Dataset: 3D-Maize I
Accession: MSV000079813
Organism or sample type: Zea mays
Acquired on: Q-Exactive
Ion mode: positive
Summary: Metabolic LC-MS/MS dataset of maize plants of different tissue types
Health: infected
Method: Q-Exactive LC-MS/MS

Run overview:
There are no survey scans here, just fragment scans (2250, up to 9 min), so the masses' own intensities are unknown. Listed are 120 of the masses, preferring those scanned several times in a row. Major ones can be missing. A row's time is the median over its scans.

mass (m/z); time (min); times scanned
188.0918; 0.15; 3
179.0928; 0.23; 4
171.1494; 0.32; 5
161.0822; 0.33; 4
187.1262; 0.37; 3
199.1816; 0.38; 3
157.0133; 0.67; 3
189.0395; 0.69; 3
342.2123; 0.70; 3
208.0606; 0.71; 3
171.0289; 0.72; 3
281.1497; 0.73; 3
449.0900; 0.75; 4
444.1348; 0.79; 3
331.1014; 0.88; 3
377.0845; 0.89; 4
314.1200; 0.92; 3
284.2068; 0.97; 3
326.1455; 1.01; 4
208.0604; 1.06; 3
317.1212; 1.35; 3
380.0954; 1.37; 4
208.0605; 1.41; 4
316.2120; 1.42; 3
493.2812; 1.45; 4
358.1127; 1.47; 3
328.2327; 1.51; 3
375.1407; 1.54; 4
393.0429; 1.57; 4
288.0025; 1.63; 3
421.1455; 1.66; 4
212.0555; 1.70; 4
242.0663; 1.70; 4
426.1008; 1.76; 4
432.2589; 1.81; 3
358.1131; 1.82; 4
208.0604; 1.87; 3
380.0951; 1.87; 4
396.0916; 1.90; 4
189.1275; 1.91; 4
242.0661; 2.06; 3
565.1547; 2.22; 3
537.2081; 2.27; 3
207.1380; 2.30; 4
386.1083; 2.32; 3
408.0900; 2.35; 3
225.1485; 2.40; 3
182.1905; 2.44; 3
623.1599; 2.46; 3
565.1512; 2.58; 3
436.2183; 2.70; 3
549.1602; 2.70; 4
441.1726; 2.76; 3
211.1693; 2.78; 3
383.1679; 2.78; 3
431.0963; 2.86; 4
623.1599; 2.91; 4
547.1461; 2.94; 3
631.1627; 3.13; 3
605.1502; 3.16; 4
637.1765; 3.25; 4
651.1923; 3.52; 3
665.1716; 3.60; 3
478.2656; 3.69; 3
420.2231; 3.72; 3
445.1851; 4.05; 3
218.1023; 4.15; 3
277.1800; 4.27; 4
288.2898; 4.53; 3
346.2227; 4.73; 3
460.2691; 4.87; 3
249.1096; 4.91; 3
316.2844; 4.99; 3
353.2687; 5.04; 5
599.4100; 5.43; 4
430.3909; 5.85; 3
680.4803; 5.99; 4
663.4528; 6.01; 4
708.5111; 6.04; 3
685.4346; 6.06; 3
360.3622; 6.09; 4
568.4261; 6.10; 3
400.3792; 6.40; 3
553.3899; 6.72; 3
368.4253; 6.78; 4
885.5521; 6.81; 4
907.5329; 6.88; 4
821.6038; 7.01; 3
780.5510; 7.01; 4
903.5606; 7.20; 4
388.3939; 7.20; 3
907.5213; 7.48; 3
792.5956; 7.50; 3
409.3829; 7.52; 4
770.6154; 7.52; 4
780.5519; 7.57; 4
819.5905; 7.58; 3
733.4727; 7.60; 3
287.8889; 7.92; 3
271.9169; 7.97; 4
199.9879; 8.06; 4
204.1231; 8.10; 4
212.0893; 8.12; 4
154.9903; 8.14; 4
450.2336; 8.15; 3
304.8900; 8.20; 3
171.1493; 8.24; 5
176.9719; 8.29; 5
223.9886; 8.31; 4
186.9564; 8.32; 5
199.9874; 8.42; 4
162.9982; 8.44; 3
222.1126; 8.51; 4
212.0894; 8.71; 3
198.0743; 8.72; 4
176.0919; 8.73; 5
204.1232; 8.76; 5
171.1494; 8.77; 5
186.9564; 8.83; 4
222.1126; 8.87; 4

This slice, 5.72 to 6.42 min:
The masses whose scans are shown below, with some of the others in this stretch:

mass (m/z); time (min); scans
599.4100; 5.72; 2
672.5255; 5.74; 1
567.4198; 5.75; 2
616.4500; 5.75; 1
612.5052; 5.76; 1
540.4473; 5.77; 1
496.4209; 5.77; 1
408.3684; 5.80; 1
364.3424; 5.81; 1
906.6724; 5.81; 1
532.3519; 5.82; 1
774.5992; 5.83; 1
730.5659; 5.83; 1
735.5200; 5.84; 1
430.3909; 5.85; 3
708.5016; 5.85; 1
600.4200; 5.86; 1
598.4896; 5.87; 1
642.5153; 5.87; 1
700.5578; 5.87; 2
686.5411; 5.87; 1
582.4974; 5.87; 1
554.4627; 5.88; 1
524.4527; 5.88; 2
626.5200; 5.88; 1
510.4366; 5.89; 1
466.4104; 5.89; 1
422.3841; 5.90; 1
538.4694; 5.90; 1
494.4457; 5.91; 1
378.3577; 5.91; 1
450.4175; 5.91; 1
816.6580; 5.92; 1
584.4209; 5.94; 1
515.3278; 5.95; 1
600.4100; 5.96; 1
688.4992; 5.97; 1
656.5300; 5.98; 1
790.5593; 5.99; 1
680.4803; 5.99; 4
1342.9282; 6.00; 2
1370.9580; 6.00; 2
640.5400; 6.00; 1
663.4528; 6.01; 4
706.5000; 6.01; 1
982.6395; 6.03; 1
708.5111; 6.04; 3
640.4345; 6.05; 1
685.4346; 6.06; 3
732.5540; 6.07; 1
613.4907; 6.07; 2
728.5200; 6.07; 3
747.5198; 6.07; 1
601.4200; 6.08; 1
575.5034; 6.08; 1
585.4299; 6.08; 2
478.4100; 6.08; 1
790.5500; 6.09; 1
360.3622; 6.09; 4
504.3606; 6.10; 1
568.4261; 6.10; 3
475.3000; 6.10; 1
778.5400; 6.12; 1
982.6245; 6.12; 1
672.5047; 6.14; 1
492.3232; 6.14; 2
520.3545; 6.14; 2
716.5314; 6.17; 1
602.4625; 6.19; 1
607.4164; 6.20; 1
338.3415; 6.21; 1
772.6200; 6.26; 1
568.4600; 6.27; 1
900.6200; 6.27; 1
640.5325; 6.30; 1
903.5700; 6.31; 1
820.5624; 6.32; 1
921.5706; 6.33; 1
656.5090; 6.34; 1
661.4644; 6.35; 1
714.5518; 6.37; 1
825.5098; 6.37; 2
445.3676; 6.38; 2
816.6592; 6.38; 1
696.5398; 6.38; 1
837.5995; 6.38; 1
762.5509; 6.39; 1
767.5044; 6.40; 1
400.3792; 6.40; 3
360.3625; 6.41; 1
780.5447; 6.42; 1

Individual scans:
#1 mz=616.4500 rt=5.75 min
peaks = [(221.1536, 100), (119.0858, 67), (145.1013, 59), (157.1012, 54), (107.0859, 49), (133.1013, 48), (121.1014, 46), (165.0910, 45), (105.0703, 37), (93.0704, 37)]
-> Low-mass fragments fit 157.1012 C12H13+, 145.1013 C11H13+, 133.1013 C10H13+, 119.0858 C9H11+, 107.0859 C8H11+. No confident formula. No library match.

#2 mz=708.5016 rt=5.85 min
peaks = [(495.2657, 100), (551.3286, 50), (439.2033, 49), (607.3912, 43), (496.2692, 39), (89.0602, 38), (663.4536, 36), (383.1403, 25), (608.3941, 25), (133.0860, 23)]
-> Low-mass fragments fit 89.0602 C4H9O2+. Often a marker: 89.0602 (polyethylene glycol unit); isomers are possible. No confident formula. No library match.

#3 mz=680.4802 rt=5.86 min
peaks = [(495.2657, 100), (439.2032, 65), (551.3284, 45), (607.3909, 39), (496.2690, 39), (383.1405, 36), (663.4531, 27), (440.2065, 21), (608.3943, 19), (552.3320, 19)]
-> Losses from the precursor: NH3 to 663.4531. Assigned ions: 495.2657 C30H40O4P+, 439.2032 C26H32O4P+. [M+NH4]+ of C42H63O4P, probably Tris(2,4-di-tert-butylphenyl)phosphate, CC(C)(C)c1ccc(OP(=O)(Oc2ccc(C(C)(C)C)cc2C(C)(C)C)Oc2ccc(C(C)(C)C)cc2C(C)(C)C)c(C(C)(C)C)c1. Class: Organic phosphoric acids and derivatives.
Candidates for C42H63O4P [M+NH4]+, with the chance of each:
0.85 Tris(2,4-di-tert-butylphenyl)phosphate, CC(C)(C)c1ccc(OP(=O)(Oc2ccc(C(C)(C)C)cc2C(C)(C)C)Oc2ccc(C(C)(C)C)cc2C(C)(C)C)c(C(C)(C)C)c1
0.15 not listed

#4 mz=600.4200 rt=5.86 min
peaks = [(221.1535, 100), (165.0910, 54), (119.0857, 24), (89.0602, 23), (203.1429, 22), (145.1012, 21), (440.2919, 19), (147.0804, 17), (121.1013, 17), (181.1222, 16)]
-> Low-mass fragments fit 145.1012 C11H13+, 121.1013 C9H13+, 119.0857 C9H11+, 89.0602 C4H9O2+. Often a marker: 89.0602 (polyethylene glycol unit); isomers are possible. No confident formula. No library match.

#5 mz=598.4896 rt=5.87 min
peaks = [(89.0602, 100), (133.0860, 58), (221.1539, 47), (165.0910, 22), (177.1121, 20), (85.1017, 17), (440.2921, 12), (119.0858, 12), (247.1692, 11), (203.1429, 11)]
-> Assigned ions: 247.1692 C16H23O2+, 221.1539 C14H21O2+, 203.1429 C14H19O+, 165.0910 C10H13O2+, 119.0858 C9H11+, 85.1017 C6H13+. Likely formula C31H64O9 ([M+NH4]+, ion C31H68NO9+).
Candidates for C31H64O9 [M+NH4]+, with the chance of each:
0.43 CCCCCCCCCCCCCCCOCCOCCOCCOCCOCCOCCOCCOCCO
0.05 CC(C)CCCC(C)CCCC(C)CCOCCOCCOCCOCCOCCOCCOCCOCCO
0.52 not listed

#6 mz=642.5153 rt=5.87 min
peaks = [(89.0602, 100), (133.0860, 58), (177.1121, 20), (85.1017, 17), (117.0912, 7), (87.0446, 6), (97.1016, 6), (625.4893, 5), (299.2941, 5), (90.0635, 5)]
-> Fragment formulas: 177.1121 C8H17O4+, 133.0860 C6H13O3+, 89.0602 C4H9O2+, 85.1017 C6H13+. [M+NH4]+ of C33H68O10; a weak lead is CCCCCCCCCCCCCCCOCCOCCOCCOCCOCCOCCOCCOCCOCCO or something close to it. Class: Organooxygen compounds.

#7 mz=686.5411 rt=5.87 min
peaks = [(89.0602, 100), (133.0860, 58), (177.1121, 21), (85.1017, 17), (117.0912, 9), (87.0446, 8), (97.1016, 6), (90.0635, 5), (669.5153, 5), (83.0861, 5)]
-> Assigned product ions: 177.1121 C8H17O4+, 133.0860 C6H13O3+, 89.0602 C4H9O2+, 85.1017 C6H13+. [M+NH4]+ of C35H72O11; a weak lead is CCCCCCCCCCCCCCCOCCOCCOCCOCCOCCOCCOCCOCCOCCOCCO or something close to it. Class: Organooxygen compounds.
Candidates for C35H72O11 [M+NH4]+, with the chance of each:
0.40 CCCCCCCCCCCCCCCOCCOCCOCCOCCOCCOCCOCCOCCOCCOCCO
0.60 not listed

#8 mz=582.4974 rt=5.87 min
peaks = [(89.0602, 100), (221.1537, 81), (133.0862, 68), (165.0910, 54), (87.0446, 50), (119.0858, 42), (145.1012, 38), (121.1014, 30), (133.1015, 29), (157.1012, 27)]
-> Best ion formula, uncertain: C31H68NO8+. A better scan would help confirm this.
Candidates for C31H64O8 [M+NH4]+, with the chance of each:
0.29 CCCCCCCCCCCCCCCCCOCCOCCOCCOCCOCCOCCOCCO
0.71 not listed

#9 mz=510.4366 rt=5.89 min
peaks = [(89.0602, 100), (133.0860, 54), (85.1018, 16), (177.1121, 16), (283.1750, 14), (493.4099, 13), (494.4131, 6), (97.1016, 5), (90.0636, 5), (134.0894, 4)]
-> Losses from the precursor: NH3 to 493.4099. Assigned product ions: 493.4099 C27H57O7+, 283.1750 C12H27O7+, 85.1018 C6H13+. [M+NH4]+ of C27H56O7; a weak lead is CCCCCCCCCCCCCCCOCCOCCOCCOCCOCCOCCO or something close to it. Class: Organooxygen compounds.

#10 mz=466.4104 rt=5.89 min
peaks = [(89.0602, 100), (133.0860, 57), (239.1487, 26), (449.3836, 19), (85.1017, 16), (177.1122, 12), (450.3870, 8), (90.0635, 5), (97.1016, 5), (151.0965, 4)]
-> Losses from the precursor: NH3 to 449.3836. Assigned ions: 449.3836 C25H53O6+, 239.1487 C10H23O6+, 151.0965 C6H15O4+, 97.1016 C7H13+, 85.1017 C6H13+. [M+NH4]+ of C25H52O6; a weak lead is CCCCCCCCCCCCCCCOCCOCCOCCOCCOCCO or something close to it. Class: Organooxygen compounds.

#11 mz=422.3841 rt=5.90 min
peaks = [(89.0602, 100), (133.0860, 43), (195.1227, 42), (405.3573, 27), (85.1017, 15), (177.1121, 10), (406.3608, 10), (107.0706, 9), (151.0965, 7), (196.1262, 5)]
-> Losses from the precursor: NH3 to 405.3573. Peaks explained: 405.3573 C23H49O5+, 195.1227 C8H19O5+, 107.0706 C4H11O3+, 85.1017 C6H13+. [M+NH4]+ of C23H48O5; a weak lead is 2-[2-[2-(2-pentadecoxyethoxy)ethoxy]ethoxy]ethanol, CCCCCCCCCCCCCCCOCCOCCOCCOCCO or something close to it. Class: Organooxygen compounds.

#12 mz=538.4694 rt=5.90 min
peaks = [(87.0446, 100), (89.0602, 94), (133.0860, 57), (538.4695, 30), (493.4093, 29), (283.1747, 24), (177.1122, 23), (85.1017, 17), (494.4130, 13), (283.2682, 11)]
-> Low-mass fragments fit 89.0602 C4H9O2+, 87.0446 C4H7O2+, 85.1017 C6H13+. Often a marker: 89.0602 (polyethylene glycol unit); isomers are possible. No confident formula. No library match.

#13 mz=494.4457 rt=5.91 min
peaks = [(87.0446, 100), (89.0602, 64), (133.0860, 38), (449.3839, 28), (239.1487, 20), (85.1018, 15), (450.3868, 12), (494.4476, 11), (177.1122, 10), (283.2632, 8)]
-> Low-mass fragments fit 89.0602 C4H9O2+, 87.0446 C4H7O2+, 85.1018 C6H13+. Often a marker: 89.0602 (polyethylene glycol unit); isomers are possible. No confident formula. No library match.

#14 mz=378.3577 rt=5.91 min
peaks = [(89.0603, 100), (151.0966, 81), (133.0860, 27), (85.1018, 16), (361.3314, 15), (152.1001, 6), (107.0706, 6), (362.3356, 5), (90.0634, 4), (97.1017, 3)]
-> Losses from the precursor: NH3 to 361.3314. Peaks explained: 361.3314 C21H45O4+, 151.0966 C6H15O4+, 85.1018 C6H13+. [M+NH4]+ of C21H44O4; a weak lead is 2-[2-(2-pentadecoxyethoxy)ethoxy]ethanol, CCCCCCCCCCCCCCCOCCOCCOCCO or something close to it. Class: Organooxygen compounds.

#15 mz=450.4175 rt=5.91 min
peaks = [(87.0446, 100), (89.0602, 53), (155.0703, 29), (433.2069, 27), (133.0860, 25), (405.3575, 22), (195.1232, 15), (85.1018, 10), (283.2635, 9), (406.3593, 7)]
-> Low-mass fragments fit 89.0602 C4H9O2+, 87.0446 C4H7O2+, 85.1018 C6H13+. Often a marker: 89.0602 (polyethylene glycol unit); isomers are possible. No confident formula. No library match.

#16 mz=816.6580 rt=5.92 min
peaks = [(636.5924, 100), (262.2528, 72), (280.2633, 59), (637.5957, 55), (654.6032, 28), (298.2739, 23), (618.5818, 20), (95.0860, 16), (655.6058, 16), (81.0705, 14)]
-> Assigned ions: 636.5924 C40H78NO4+, 262.2528 C18H32N+. Likely formula C46H89NO10 ([M+H]+, ion C46H90NO10+).

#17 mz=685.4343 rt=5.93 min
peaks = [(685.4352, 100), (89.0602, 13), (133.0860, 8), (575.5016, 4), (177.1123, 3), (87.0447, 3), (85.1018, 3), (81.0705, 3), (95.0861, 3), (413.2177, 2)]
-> Appears at about the same time as scan 3, and the two masses fit one molecule, C42H63O4P, as [M+NH4]+ there and [M+Na]+ here. That would make the ion C42H63NaO4P+.

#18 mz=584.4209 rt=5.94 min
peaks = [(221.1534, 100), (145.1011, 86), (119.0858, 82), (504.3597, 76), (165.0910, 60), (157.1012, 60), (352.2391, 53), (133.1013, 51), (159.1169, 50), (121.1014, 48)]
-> Low-mass fragments fit 159.1169 C12H15+, 157.1012 C12H13+, 145.1011 C11H13+, 133.1013 C10H13+, 119.0858 C9H11+. No confident formula. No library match.

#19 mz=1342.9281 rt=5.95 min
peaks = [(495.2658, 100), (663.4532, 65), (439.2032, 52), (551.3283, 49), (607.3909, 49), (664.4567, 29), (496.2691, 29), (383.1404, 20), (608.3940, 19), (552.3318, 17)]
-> Comes out with scan 3, and the two masses fit one molecule, C42H63O4P, as [M+NH4]+ there and [2M+NH4]+ here. The ion is then C84H130NO8P2+.

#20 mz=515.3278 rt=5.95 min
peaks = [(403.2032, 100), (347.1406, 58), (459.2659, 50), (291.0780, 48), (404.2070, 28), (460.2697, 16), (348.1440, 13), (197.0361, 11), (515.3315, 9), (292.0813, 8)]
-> Losses from the precursor: C4H8 to 459.2659. Fragment formulas: 459.2659 C27H40O4P+, 403.2032 C23H32O4P+, 347.1406 C19H24O4P+, 291.0780 C15H16O4P+, 197.0361 C9H10O3P+. Likely formula C31H47O4P ([M+H]+, ion C31H48O4P+).
Candidates for C31H47O4P [M+H]+, with the chance of each:
0.06 CC(=O)CP(=O)(Oc1ccc(C(C)(C)C)cc1C(C)(C)C)Oc1ccc(C(C)(C)C)cc1C(C)(C)C (in silico)
0.06 CC(C)(C)c1cc2c(c(C(C)(C)C)c1)OP(=O)(O)Oc1c(cc(C(C)(C)C)cc1C(C)(C)C)CCC2
0.88 not listed

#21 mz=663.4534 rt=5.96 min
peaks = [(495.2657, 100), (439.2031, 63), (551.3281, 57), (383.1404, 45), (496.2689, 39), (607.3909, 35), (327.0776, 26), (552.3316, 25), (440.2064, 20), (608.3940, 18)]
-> Comes out with scan 3, and together they fit one molecule, C42H63O4P, as [M+NH4]+ there and [M+H]+ here. Peaks explained: 551.3281 C34H48O4P+, 495.2657 C30H40O4P+, 439.2031 C26H32O4P+. Neutral formula C42H63O4P ([M+H]+); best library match Tris(2,4-di-tert-butylphenyl)phosphate, SMILES c1c(C(C)(C)C)ccc(OP(=O)(Oc2ccc(C(C)(C)C)cc2C(C)(C)C)Oc2ccc(C(C)(C)C)cc2C(C)(C)C)c1C(C)(C)C. Class: Organic phosphoric acids and derivatives.

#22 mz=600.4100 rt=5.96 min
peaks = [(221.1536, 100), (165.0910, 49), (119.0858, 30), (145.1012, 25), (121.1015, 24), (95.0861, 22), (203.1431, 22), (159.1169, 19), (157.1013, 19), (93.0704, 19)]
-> Low-mass fragments fit 159.1169 C12H15+, 145.1012 C11H13+, 121.1015 C9H13+, 119.0858 C9H11+, 95.0861 C7H11+. Tentative formulas, best first: C32H58NO9+ 0.71. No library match.

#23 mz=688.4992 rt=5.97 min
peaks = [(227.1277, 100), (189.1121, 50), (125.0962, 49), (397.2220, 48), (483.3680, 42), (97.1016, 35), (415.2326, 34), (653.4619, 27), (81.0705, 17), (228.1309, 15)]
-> Losses from the precursor: H2O + NH3 to 653.4619. Peaks explained: 483.3680 C28H51O6+, 227.1277 C12H19O4+, 189.1121 C9H17O4+, 125.0962 C8H13O+. Best ion formula, uncertain: C37H70NO10+.

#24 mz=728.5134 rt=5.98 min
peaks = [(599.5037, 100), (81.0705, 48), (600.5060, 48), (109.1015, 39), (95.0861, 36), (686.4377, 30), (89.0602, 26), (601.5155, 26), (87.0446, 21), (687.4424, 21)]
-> Best ion formula, uncertain: C40H73NO8P+. What was isolated is the M+2 isotope of that ion.

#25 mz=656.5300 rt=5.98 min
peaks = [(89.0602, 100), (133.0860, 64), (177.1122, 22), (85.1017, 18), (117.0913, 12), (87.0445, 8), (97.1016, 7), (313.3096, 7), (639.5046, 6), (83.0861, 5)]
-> Assigned product ions: 639.5046 C34H71O10+, 313.3096 C20H41O2+, 117.0913 C6H13O2+, 97.1016 C7H13+, 87.0445 C4H7O2+, 85.1017 C6H13+. [M+NH4]+ of C34H70O10; a weak lead is CCCCCCCCCCCCCCCCOCCOCCOCCOCCOCCOCCOCCOCCOCCO or something close to it. Class: Organooxygen compounds.

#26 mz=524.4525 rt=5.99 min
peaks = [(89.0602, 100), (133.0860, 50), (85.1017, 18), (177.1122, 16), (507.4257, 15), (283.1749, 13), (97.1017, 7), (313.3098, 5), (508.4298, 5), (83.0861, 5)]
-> Losses from the precursor: NH3 to 507.4257. Fragments: 507.4257 C28H59O7+, 283.1749 C12H27O7+, 85.1017 C6H13+. [M+NH4]+ of C28H58O7; a weak lead is CCCCCCCCCCCCCCCCOCCOCCOCCOCCOCCOCCO or something close to it. Class: Organooxygen compounds.

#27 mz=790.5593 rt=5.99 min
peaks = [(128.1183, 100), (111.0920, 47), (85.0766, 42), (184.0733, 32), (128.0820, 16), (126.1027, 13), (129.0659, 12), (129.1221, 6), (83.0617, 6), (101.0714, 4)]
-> Best ion formula, uncertain: C42H81NO10P+. A better scan would help confirm this.

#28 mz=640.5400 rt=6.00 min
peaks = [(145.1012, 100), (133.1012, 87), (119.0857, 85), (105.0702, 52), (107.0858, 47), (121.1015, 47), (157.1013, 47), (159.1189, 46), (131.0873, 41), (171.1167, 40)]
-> Low-mass fragments fit 145.1012 C11H13+, 133.1012 C10H13+, 119.0857 C9H11+, 107.0858 C8H11+, 105.0702 C8H9+. No confident formula. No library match.

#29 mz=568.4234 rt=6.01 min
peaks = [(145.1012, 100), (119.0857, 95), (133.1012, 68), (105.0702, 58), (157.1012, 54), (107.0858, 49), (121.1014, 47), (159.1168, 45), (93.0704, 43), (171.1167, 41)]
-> Low-mass fragments fit 157.1012 C12H13+, 145.1012 C11H13+, 133.1012 C10H13+, 119.0857 C9H11+, 105.0702 C8H9+. Tentative formulas, best first: C32H58NO7+ 0.28. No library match.

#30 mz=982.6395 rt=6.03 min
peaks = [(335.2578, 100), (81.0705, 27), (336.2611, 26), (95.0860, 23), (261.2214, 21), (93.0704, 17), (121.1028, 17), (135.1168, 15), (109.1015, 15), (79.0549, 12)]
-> Low-mass fragments fit 135.1168 C10H15+, 109.1015 C8H13+, 95.0860 C7H11+, 93.0704 C7H9+, 81.0705 C6H9+. No confident formula. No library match.

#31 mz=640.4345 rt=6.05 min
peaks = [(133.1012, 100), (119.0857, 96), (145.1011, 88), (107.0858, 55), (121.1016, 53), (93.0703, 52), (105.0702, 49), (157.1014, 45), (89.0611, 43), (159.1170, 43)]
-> Assigned ions: 145.1011 C11H13+, 133.1012 C10H13+, 121.1016 C9H13+, 119.0857 C9H11+, 107.0858 C8H11+, 93.0703 C7H9+. Best ion formula, uncertain: C42H58NO4+.

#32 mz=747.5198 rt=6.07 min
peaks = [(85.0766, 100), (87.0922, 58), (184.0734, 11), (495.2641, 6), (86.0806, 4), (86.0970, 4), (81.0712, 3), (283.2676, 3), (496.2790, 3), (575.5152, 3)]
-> Low-mass fragments fit 87.0922 C4H11N2+, 85.0766 C4H9N2+. No confident formula. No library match.

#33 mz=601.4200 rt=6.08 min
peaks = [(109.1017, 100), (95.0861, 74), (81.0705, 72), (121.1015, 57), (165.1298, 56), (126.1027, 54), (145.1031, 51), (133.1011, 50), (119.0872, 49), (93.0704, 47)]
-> Low-mass fragments fit 126.1027 C6H12N3+, 121.1015 C9H13+, 109.1017 C8H13+, 95.0861 C7H11+, 81.0705 C6H9+. No confident formula. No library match.

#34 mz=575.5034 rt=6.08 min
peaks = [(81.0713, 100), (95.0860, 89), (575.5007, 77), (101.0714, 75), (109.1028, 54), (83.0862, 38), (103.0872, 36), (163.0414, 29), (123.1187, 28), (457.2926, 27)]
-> Low-mass fragments fit 103.0872 C4H11N2O+, 101.0714 C4H9N2O+, 95.0860 C7H11+, 83.0862 C6H11+. No confident formula. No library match.

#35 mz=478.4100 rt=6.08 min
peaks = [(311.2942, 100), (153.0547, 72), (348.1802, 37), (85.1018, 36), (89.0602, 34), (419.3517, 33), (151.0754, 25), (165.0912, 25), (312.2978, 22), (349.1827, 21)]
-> Best ion formula, uncertain: C26H56NO6+. Some main peaks are unassigned, so the spectrum may be mixed.

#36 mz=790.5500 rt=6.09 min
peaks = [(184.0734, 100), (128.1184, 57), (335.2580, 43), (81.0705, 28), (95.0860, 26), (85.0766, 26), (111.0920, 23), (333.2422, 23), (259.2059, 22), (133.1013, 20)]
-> Low-mass fragments fit 128.1184 C6H14N3+, 111.0920 C6H11N2+, 95.0860 C7H11+, 85.0766 C4H9N2+, 81.0705 C6H9+. No confident formula. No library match.

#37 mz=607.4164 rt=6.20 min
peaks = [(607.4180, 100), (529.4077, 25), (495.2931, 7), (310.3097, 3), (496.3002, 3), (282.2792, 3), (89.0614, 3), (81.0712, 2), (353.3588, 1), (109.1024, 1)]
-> Ion formula C33H60NaO8+; adduct and structure open. Another ion of the same compound would help confirm this.

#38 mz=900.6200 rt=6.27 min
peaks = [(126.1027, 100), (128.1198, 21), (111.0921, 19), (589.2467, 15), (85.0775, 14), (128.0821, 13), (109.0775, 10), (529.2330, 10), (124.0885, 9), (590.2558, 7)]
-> Low-mass fragments fit 128.0821 C5H10N3O+, 126.1027 C6H12N3+, 111.0921 C6H11N2+. No confident formula. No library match.

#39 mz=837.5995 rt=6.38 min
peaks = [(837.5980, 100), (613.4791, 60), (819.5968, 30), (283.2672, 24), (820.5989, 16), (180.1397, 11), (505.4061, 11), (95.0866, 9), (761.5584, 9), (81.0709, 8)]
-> No confident formula. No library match.

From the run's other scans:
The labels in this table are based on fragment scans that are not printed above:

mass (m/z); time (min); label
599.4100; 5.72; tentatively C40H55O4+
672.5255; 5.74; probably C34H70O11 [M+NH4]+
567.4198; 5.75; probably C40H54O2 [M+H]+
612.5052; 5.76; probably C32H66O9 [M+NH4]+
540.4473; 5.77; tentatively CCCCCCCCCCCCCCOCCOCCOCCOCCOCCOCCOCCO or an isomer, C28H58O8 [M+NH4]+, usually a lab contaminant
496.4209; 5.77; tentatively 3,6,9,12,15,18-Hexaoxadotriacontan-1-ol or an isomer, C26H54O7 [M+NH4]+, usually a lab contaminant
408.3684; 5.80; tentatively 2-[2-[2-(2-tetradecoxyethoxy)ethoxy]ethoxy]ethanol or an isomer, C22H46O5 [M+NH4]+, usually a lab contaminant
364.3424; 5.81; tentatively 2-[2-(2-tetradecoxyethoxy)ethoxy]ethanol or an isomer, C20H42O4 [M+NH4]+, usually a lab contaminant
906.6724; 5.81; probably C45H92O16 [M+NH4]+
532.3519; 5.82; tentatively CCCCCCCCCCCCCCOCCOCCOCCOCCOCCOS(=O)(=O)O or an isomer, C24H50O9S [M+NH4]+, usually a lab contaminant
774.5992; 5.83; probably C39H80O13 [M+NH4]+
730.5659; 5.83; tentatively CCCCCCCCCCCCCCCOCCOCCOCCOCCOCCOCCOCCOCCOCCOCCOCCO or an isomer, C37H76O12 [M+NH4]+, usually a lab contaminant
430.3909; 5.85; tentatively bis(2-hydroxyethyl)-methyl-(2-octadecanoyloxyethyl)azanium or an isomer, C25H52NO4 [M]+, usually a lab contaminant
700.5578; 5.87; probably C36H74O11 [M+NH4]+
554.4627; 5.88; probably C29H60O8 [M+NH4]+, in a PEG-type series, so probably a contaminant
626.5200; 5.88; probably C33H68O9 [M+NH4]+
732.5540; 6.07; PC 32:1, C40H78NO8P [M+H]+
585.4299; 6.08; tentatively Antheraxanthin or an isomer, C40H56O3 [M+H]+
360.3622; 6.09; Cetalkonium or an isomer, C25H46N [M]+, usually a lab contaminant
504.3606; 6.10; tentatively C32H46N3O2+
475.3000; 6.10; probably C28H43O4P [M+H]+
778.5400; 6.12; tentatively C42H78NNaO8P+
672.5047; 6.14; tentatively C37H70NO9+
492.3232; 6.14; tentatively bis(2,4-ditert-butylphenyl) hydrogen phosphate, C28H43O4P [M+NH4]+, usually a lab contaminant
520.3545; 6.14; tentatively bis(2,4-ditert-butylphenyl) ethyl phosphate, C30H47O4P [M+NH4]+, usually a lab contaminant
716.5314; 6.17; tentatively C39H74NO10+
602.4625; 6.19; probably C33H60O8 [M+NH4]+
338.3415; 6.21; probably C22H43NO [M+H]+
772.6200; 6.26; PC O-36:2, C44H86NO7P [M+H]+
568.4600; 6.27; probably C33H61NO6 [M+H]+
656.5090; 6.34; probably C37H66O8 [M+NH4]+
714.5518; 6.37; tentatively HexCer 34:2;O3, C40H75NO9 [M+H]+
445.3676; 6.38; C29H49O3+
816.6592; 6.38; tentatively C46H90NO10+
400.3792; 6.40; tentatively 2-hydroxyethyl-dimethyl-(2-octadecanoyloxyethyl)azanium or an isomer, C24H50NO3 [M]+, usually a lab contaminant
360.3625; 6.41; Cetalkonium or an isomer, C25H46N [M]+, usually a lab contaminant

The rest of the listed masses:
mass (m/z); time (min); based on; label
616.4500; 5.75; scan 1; unassigned
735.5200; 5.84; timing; probably [M+Na]+ of the molecule that gives 730.5659 (C37H76O12), usually a lab contaminant
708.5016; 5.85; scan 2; unassigned
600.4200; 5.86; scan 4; unassigned
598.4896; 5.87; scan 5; probably C31H64O9 [M+NH4]+, in a PEG-type series, so probably a contaminant
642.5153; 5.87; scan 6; tentatively CCCCCCCCCCCCCCCOCCOCCOCCOCCOCCOCCOCCOCCOCCO or an isomer, C33H68O10 [M+NH4]+, usually a lab contaminant
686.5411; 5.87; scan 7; tentatively CCCCCCCCCCCCCCCOCCOCCOCCOCCOCCOCCOCCOCCOCCOCCO or an isomer, C35H72O11 [M+NH4]+, usually a lab contaminant
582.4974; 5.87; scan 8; tentatively C31H68NO8+
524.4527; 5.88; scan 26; tentatively CCCCCCCCCCCCCCCCOCCOCCOCCOCCOCCOCCO or an isomer, C28H58O7 [M+NH4]+, usually a lab contaminant
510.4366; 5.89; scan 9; tentatively CCCCCCCCCCCCCCCOCCOCCOCCOCCOCCOCCO or an isomer, C27H56O7 [M+NH4]+, usually a lab contaminant
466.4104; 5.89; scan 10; tentatively CCCCCCCCCCCCCCCOCCOCCOCCOCCOCCO or an isomer, C25H52O6 [M+NH4]+, usually a lab contaminant
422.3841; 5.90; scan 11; tentatively 2-[2-[2-(2-pentadecoxyethoxy)ethoxy]ethoxy]ethanol or an isomer, C23H48O5 [M+NH4]+, usually a lab contaminant
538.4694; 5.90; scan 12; unassigned
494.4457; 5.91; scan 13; unassigned
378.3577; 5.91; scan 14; tentatively 2-[2-(2-pentadecoxyethoxy)ethoxy]ethanol or an isomer, C21H44O4 [M+NH4]+, usually a lab contaminant
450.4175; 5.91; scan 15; unassigned
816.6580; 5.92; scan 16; probably C46H89NO10 [M+H]+
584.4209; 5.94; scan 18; unassigned
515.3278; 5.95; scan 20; probably C31H47O4P [M+H]+
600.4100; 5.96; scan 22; unassigned
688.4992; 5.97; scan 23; tentatively C37H70NO10+
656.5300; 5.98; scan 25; tentatively CCCCCCCCCCCCCCCCOCCOCCOCCOCCOCCOCCOCCOCCOCCO or an isomer, C34H70O10 [M+NH4]+, usually a lab contaminant
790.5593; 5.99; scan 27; tentatively C42H81NO10P+
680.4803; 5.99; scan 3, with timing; probably [M+NH4]+ of the molecule that gives 663.4528 (putatively Tris(2,4-di-tert-butylphenyl)phosphate), usually a lab contaminant
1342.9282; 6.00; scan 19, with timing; probably [2M+NH4]+ of the molecule that gives 663.4528 (putatively Tris(2,4-di-tert-butylphenyl)phosphate), usually a lab contaminant
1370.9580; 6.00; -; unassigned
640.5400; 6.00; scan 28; unassigned
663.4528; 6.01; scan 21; putatively Tris(2,4-di-tert-butylphenyl)phosphate, C42H63O4P [M+H]+, usually a lab contaminant
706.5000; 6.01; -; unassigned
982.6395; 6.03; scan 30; unassigned
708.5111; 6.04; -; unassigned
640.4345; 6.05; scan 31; tentatively C42H58NO4+
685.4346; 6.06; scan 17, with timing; probably [M+Na]+ of the molecule that gives 663.4528 (putatively Tris(2,4-di-tert-butylphenyl)phosphate), usually a lab contaminant
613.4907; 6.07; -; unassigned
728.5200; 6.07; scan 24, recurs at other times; perhaps an isotope peak of C40H73NO8P+ (perhaps background, or a peak's tail)
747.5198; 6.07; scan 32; unassigned
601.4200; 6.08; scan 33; unassigned
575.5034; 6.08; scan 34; unassigned
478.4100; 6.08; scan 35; tentatively C26H56NO6+ (the spectrum may be mixed)
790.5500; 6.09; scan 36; unassigned
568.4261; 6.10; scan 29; unassigned
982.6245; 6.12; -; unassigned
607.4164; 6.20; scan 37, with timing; probably [M+Na]+ of the molecule that gives 602.4625 (C33H60O8)
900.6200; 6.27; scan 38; unassigned
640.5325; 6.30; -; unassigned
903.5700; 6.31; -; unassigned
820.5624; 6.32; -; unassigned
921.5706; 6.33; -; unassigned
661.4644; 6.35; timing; probably [M+Na]+ of the molecule that gives 656.5090 (C37H66O8)
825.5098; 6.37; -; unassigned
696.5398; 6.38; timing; probably [M+H-H2O]+ of the molecule that gives 714.5518 (tentatively HexCer 34:2;O3)
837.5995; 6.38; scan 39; unassigned
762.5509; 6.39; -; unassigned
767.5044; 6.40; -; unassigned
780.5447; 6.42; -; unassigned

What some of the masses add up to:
- At 5.83 min, 2 masses probably come from one molecule, tentatively CCCCCCCCCCCCCCCOCCOCCOCCOCCOCCOCCOCCOCCOCCOCCOCCO or an isomer (C37H76O12), usually a lab contaminant: 730.5659 [M+NH4]+ and 735.5200 [M+Na]+.
- At 6.01 min, 4 masses probably come from one molecule, putatively Tris(2,4-di-tert-butylphenyl)phosphate (C42H63O4P), usually a lab contaminant: 663.4528 [M+H]+, 685.4346 [M+Na]+, 680.4803 [M+NH4]+ and 1342.9282 [2M+NH4]+.
- At 6.19 min, 2 masses probably come from one molecule, C33H60O8: 602.4625 [M+NH4]+ and 607.4164 [M+Na]+.
- At 6.34 min, 2 masses probably come from one molecule, C37H66O8: 656.5090 [M+NH4]+ and 661.4644 [M+Na]+.
- At 6.37 min, 2 masses probably come from one molecule, tentatively HexCer 34:2;O3 (C40H75NO9): 714.5518 [M+H]+ and 696.5398 [M+H-H2O]+.